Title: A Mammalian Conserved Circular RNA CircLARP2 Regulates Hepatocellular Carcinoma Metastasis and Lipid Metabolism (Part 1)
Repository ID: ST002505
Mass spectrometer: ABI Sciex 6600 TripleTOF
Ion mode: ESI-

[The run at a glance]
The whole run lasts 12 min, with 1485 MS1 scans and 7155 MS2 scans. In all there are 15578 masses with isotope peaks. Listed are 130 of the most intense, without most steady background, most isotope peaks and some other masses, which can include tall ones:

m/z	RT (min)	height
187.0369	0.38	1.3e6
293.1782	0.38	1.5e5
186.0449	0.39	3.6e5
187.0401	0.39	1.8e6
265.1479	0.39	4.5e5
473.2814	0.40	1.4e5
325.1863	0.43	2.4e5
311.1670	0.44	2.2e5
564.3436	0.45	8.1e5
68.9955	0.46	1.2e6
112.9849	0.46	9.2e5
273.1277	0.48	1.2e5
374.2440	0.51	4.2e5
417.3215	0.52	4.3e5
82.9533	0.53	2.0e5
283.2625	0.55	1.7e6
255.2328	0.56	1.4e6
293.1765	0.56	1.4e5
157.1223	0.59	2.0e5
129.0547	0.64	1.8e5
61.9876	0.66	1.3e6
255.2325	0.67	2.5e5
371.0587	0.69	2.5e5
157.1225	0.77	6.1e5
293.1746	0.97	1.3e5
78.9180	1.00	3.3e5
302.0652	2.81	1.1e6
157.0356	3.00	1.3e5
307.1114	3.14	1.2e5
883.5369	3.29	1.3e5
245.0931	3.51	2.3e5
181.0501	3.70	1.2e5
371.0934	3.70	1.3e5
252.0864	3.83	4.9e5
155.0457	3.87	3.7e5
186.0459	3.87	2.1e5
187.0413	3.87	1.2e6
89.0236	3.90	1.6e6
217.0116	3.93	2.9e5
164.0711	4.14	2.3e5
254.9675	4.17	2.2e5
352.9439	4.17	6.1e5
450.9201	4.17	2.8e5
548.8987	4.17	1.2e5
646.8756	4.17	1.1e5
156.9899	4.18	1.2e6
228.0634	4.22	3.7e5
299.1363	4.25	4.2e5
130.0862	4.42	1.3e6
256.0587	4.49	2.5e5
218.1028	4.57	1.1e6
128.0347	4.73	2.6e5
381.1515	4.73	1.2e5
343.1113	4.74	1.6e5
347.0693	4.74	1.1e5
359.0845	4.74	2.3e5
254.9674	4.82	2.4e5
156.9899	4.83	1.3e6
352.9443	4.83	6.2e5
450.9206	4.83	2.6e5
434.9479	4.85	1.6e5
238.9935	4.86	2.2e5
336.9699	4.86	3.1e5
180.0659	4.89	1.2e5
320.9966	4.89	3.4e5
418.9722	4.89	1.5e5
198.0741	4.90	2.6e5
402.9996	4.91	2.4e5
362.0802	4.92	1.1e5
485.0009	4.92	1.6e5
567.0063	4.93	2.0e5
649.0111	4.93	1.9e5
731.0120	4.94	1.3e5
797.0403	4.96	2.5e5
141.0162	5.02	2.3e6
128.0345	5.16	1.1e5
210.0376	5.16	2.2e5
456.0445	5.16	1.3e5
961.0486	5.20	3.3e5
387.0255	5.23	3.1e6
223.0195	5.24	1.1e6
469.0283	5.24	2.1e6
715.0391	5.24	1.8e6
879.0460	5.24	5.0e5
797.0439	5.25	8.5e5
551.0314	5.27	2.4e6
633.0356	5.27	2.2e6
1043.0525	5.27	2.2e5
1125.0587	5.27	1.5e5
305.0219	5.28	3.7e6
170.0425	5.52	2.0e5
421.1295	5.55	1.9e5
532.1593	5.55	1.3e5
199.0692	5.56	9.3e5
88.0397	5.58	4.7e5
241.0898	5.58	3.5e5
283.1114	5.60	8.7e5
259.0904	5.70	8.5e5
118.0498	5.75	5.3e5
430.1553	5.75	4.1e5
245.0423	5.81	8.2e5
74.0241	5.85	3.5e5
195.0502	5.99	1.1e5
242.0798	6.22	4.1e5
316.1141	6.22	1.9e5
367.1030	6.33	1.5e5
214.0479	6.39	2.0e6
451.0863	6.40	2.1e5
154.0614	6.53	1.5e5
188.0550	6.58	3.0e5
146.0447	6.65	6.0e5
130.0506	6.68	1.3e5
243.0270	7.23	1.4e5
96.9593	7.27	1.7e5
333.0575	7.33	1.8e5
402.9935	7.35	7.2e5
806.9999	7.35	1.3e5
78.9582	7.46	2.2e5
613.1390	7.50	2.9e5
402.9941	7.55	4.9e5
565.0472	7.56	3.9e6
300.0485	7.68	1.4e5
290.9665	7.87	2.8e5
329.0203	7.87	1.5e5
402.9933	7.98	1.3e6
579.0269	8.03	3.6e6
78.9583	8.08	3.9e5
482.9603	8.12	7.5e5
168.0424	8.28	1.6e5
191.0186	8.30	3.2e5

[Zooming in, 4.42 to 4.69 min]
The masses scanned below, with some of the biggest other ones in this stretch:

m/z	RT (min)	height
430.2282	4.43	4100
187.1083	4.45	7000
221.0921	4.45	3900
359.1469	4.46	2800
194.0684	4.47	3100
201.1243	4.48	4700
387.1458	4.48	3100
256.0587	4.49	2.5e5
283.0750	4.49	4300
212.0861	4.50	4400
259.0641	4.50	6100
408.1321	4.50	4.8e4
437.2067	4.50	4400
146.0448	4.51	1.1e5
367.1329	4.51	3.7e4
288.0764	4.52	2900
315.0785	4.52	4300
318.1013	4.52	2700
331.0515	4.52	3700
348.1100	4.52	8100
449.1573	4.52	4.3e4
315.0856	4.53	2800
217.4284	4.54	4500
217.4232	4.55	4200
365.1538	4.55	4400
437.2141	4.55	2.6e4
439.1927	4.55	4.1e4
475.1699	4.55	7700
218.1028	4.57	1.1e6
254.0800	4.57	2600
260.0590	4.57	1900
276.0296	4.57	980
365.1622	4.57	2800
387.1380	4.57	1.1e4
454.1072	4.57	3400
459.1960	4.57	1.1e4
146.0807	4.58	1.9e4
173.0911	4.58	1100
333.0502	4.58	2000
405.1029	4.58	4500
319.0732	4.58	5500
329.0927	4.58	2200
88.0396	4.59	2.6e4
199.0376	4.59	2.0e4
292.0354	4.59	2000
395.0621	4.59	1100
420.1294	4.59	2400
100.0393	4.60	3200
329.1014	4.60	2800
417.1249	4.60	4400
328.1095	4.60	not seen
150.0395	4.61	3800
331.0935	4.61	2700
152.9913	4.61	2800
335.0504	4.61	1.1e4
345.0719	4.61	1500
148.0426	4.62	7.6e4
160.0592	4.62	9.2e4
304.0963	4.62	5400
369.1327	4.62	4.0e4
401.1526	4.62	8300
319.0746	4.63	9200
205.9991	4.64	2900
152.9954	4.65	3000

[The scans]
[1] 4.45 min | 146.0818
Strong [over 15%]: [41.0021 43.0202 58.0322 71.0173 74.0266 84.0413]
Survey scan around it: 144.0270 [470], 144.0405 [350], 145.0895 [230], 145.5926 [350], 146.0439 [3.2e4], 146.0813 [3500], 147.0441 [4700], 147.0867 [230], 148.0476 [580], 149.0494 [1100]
Tentative composition C6H12NO3-. Much of the strong signal is not assigned to this ion. The spectrum may be mixed.

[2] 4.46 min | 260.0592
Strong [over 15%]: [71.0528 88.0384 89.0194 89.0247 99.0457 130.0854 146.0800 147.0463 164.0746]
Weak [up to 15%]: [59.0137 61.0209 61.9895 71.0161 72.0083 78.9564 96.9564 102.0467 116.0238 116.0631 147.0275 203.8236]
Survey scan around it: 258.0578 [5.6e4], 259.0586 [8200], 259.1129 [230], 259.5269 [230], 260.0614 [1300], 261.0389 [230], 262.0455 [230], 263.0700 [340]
By mass alone: 99.0457 C5H7O2-, 89.0247 C3H5O3-, 72.0083 C2H2NO2-, 59.0137 C2H3O2-. No formula scored well. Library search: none.

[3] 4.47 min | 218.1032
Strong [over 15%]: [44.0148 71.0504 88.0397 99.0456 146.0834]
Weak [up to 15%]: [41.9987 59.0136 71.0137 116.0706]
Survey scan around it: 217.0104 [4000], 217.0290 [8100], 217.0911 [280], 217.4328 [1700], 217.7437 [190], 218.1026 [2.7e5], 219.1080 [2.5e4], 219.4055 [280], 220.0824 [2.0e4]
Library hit: pantothenic acid; C9H17NO5; [M-H]-; CC(C)(CO)C(O)C(=O)NCCC(=O)O.
Fragment ions: m/z 41.9987 CNO- cyanate; m/z 44.0148 CH2NO-; m/z 59.0136 C2H3O2- acetate or sugar cross-ring ion; m/z 71.0137 C3H3O2-; m/z 71.0504 C4H7O-; m/z 88.0397 C3H6NO2-; m/z 99.0456 C5H7O2-; m/z 116.0706 C5H10NO2-

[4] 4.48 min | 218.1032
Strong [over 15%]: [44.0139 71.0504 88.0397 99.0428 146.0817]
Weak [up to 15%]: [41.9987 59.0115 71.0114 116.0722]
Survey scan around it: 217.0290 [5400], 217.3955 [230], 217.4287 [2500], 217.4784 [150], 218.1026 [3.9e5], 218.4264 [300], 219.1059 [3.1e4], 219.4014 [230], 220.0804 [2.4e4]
pantothenic acid, C9H17NO5, [M-H]-, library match (level 2). SMILES O=C(NCCC(=O)O)C(O)C(C)(C)CO.
Fragment ions: m/z 41.9987 CNO- cyanate; m/z 44.0139 CH2NO-; m/z 71.0504 C4H7O-; m/z 88.0397 C3H6NO2-; m/z 116.0722 C5H10NO2-; m/z 146.0817 C6H12NO3- (C3H4O2 lost)

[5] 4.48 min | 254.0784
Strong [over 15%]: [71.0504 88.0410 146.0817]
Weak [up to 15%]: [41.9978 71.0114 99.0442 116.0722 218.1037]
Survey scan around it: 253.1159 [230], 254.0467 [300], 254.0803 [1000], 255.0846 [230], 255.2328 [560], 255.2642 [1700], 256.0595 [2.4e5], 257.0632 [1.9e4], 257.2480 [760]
Comes out with scan 3, and together they fit one molecule, C9H17NO5, as [M-H]- there and [M+Cl]- here. [M+Cl]- of C9H17NO5, probably pantothenic acid, CC(C)(CO)C(O)C(=O)NCCC(=O)O. Estimated probability 0.85. Likely class: Organooxygen compounds.
Fragment ions: m/z 41.9978 CNO- cyanate; m/z 71.0504 C4H7O-; m/z 88.0410 C3H6NO2-; m/z 99.0442 C5H7O2-; m/z 116.0722 C5H10NO2-; m/z 146.0817 C6H12NO3-; m/z 218.1037 C9H16NO5- (HCl lost)
Chance of each structure for C9H17NO5 [M+Cl]-: pantothenic acid, CC(C)(CO)C(O)C(=O)NCCC(=O)O: 85%; other: 15%

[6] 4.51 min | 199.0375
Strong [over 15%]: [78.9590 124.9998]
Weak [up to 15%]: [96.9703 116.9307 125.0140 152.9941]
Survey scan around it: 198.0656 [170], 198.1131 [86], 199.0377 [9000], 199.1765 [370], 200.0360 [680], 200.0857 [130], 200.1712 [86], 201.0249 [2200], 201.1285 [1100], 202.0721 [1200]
Composition C5H12O6P-; not identified further. A better scan would help confirm this. Estimated probability 0.97.
Fragment ions: m/z 78.9590 O3P-; m/z 96.9703 H2O4P-; m/z 124.9998 C2H6O4P- (C3H6O2 lost)

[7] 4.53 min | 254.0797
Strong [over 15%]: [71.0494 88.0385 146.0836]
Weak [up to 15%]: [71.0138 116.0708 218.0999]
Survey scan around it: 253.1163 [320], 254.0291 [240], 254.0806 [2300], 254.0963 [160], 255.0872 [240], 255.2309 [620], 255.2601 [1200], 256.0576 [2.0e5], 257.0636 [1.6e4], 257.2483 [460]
Comes out with scan 3, and the two masses fit one molecule, C9H17NO5, as [M-H]- there and [M+Cl]- here. That would make the ion C9H17ClNO5-.

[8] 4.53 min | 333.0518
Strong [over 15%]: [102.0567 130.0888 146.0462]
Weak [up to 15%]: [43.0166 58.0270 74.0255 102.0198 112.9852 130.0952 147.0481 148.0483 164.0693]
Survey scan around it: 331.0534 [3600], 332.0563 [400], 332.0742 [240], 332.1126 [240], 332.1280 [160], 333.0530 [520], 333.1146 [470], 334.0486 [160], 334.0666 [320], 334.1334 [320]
By mass alone: 102.0567 C4H8NO2-, 102.0198 C3H4NO3-, 74.0255 C2H4NO2-. No formula scored well. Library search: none.

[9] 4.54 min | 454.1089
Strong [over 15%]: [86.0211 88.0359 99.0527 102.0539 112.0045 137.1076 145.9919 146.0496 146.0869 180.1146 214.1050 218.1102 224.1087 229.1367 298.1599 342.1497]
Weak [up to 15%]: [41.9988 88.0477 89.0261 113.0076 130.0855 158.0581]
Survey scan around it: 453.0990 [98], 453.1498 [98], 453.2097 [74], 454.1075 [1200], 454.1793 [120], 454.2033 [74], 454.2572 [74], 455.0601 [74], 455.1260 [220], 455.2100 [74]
By mass alone: 137.1076 C8H13N2-, 112.0045 C4H2NO3-. No formula scored well. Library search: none.

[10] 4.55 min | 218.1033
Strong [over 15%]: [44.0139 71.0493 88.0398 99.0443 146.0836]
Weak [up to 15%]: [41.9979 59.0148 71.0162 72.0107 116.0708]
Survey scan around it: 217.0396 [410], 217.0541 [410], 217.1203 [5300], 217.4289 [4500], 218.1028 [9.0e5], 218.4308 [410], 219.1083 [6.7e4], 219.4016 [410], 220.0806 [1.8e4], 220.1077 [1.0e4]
C9H17NO5, seen as [M-H]-. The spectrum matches pantothenic acid, C(=O)(NCCC(=O)O)C(O)C(C)(C)CO (MSI level 2).
Fragment ions: m/z 41.9979 CNO- cyanate; m/z 44.0139 CH2NO-; m/z 59.0148 C2H3O2- acetate or sugar cross-ring ion; m/z 71.0493 C4H7O-; m/z 88.0398 C3H6NO2-; m/z 99.0443 C5H7O2-; m/z 116.0708 C5H10NO2-

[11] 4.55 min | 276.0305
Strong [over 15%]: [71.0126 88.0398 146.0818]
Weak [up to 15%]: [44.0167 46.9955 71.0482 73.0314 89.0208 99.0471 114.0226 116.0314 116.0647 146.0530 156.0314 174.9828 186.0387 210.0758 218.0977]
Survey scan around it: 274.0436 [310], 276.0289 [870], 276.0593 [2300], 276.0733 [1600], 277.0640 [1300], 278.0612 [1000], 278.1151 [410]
By mass alone: 88.0398 C3H6NO2-, 71.0126 C3H3O2-. No formula scored well. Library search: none. The spectrum may be mixed.

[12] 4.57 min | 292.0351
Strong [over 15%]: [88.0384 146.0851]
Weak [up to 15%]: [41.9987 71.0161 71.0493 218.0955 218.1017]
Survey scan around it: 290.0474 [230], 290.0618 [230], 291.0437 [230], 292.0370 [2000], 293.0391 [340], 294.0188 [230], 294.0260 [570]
Composition C8H16Cl2NO6-; not identified further. Another ion of the same compound would help confirm this.

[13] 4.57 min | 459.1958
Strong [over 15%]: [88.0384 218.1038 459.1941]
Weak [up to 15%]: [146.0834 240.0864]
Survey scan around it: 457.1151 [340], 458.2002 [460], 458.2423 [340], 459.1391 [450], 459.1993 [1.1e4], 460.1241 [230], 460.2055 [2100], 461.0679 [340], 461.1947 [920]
Comes out with scan 3, and together they fit one molecule, C9H17NO5, as [M-H]- there and [2M+Na-2H]- here. The ion is then C18H32N2NaO10-.
Fragment ions: m/z 218.1038 C9H16NO5-; m/z 459.1941 C18H32N2NaO10- (precursor)

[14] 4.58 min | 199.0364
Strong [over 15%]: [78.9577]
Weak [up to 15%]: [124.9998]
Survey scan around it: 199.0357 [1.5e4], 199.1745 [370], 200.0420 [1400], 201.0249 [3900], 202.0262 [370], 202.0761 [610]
Tentative composition C5H12O6P-. A better scan would help confirm this.

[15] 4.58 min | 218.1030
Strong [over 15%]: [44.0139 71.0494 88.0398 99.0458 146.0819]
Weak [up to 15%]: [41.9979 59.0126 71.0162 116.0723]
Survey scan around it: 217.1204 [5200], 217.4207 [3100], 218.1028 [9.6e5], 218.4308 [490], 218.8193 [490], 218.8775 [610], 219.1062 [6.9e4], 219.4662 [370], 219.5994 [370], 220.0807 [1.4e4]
[M-H]-, C9H17NO5, CC(C)(CO)C(O)C(=O)NCCC(=O)O, pantothenic acid [level 2].
Fragment ions: m/z 41.9979 CNO- cyanate; m/z 44.0139 CH2NO-; m/z 59.0126 C2H3O2- acetate or sugar cross-ring ion; m/z 71.0494 C4H7O-; m/z 88.0398 C3H6NO2-; m/z 99.0458 C5H7O2-; m/z 116.0723 C5H10NO2-; m/z 146.0819 C6H12NO3- (C3H4O2 lost)

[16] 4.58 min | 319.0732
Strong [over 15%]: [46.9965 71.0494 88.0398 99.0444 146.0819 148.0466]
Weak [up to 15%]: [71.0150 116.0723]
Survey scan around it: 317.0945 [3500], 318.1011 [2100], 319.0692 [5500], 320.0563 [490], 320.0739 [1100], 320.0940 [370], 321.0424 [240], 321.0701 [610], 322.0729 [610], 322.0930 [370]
By mass alone: 146.0819 C6H12NO3-, 116.0723 C5H10NO2-, 88.0398 C3H6NO2-. No formula scored well. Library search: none.

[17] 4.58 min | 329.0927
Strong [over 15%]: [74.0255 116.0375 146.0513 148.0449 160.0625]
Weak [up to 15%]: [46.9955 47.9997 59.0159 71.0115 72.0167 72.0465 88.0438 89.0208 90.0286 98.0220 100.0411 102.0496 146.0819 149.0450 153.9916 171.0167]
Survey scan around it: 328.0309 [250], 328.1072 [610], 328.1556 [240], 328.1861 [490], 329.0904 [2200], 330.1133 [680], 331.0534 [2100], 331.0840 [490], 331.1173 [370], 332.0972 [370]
By mass alone: 146.0819 C6H12NO3-, 100.0411 C4H6NO2-, 74.0255 C2H4NO2-. No formula scored well. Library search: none.

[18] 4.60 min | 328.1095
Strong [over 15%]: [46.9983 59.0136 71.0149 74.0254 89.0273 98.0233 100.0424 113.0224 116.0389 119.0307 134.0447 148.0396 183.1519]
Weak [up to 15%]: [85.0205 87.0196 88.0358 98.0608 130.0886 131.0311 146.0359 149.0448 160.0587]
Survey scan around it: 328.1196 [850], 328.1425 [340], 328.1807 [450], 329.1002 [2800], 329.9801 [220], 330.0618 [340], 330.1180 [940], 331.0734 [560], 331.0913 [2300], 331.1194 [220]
By mass alone: 74.0254 C2H4NO2-, 59.0136 C2H3O2-. No formula scored well. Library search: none.

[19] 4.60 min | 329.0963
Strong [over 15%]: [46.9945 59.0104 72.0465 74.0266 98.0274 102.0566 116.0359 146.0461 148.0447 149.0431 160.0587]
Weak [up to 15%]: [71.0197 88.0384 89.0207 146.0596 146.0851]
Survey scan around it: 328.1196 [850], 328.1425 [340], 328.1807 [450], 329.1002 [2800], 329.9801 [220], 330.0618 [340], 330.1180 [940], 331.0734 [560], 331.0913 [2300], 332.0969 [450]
By mass alone: 116.0359 C4H6NO3-, 102.0566 C4H8NO2-, 72.0465 C3H6NO-. No formula scored well. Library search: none.

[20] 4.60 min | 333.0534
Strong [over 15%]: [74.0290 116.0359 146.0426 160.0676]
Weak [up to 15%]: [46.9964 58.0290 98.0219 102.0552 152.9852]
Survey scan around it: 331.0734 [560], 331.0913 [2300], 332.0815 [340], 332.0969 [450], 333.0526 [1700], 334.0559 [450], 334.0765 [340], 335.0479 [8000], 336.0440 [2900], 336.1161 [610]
By mass alone: 116.0359 C4H6NO3-, 102.0552 C4H8NO2-, 58.0290 C2H4NO-. No formula scored well. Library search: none.

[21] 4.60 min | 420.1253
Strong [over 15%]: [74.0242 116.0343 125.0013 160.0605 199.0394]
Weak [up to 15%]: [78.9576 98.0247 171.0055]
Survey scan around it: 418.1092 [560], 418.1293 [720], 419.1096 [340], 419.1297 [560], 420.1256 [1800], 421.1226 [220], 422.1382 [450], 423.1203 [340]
By mass alone: 116.0343 C4H6NO3-, 98.0247 C4H4NO2-, 74.0242 C2H4NO2-. No formula scored well. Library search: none.

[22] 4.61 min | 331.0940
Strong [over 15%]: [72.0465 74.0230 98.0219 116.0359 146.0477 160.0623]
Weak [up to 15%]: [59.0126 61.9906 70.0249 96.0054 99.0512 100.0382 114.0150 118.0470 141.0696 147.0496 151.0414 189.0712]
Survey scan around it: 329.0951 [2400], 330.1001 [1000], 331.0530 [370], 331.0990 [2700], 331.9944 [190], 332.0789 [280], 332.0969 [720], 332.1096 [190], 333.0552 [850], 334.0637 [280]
By mass alone: 116.0359 C4H6NO3-, 72.0465 C3H6NO-. No formula scored well. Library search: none.

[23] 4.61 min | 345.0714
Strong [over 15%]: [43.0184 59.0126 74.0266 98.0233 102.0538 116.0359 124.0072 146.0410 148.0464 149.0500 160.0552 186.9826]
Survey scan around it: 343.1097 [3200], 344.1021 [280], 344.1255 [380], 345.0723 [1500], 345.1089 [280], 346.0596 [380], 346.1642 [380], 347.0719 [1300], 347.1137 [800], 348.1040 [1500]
By mass alone: 116.0359 C4H6NO3-, 43.0184 C2H3O-. No formula scored well. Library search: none.

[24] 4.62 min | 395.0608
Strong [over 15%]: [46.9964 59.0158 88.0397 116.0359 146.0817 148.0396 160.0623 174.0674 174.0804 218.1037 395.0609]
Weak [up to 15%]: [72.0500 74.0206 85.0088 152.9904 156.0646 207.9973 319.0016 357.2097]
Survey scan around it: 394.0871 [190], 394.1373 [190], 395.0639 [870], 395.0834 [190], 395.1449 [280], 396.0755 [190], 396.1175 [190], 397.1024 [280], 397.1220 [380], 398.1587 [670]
By mass alone: 146.0817 C6H12NO3-, 116.0359 C4H6NO3-, 88.0397 C3H6NO2-. Ranked ion formulas (unconfirmed): C11H16N4O10P-, score 0.11. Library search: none.

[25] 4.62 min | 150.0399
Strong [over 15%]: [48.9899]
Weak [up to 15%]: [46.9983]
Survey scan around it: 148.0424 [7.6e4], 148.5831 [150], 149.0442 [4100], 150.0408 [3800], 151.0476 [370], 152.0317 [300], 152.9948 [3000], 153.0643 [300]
Tentative composition C4H8NO5-. A better scan would help confirm this. Much of the strong signal is not assigned to this ion.

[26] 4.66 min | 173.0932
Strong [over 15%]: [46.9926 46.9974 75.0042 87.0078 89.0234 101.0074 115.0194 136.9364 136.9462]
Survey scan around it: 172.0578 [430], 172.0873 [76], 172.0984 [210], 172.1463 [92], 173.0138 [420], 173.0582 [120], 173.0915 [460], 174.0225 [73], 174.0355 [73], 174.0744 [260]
Tentative composition C7H13N2O3-. Much of the strong signal is not assigned to this ion. The spectrum may be mixed.

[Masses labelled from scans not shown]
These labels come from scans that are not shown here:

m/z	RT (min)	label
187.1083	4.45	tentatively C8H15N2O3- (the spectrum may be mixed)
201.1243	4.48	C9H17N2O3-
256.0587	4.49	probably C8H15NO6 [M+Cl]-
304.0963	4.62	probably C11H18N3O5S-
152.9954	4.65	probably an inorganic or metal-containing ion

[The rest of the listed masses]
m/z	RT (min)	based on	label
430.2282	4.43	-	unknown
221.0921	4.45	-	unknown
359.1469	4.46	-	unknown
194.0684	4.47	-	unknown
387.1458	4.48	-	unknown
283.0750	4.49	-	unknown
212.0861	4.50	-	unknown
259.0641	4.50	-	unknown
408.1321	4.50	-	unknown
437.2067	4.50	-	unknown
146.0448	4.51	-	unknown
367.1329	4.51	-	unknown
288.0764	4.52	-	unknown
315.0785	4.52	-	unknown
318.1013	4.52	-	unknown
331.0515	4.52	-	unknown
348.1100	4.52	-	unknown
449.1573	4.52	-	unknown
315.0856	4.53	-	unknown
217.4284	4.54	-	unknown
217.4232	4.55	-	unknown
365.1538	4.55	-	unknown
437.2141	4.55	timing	probably [2M-H]- of the molecule that gives 218.1028 (putatively pantothenic acid)
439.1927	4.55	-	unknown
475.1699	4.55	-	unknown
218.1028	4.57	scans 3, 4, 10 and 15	putatively pantothenic acid, C9H17NO5 [M-H]-
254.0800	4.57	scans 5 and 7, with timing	probably [M+Cl]- of the molecule that gives 218.1028 (putatively pantothenic acid)
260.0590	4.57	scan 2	unknown
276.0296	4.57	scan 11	unknown
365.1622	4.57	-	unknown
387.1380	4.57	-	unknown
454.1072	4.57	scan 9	unknown
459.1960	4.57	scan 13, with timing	probably [2M+Na-2H]- of the molecule that gives 218.1028 (putatively pantothenic acid)
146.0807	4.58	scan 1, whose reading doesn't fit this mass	unknown
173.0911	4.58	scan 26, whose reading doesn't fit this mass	unknown
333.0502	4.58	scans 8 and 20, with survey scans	probably an isotope peak of 331.0515
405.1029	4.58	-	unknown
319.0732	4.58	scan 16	unknown
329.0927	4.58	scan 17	unknown
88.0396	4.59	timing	probably an in-source fragment of the molecule that gives 218.1028 (putatively pantothenic acid)
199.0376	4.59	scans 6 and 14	probably C5H12O6P-
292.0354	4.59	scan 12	probably C8H16Cl2NO6-
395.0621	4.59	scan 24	unknown
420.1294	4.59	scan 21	unknown
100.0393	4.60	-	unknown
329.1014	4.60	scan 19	unknown
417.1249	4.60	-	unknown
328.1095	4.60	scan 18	unknown
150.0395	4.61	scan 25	tentatively C4H8NO5- (the spectrum may be mixed)
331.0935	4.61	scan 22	unknown
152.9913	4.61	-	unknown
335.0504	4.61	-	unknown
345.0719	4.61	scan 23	unknown
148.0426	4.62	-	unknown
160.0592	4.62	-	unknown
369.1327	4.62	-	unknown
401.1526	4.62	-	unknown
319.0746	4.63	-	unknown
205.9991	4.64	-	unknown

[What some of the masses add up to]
- At 4.57 min, 5 masses probably come from one molecule, putatively pantothenic acid (C9H17NO5): 218.1028 [M-H]-, 254.0800 [M+Cl]-, 437.2141 [2M-H]-, 459.1960 [2M+Na-2H]- and 88.0396 fragment.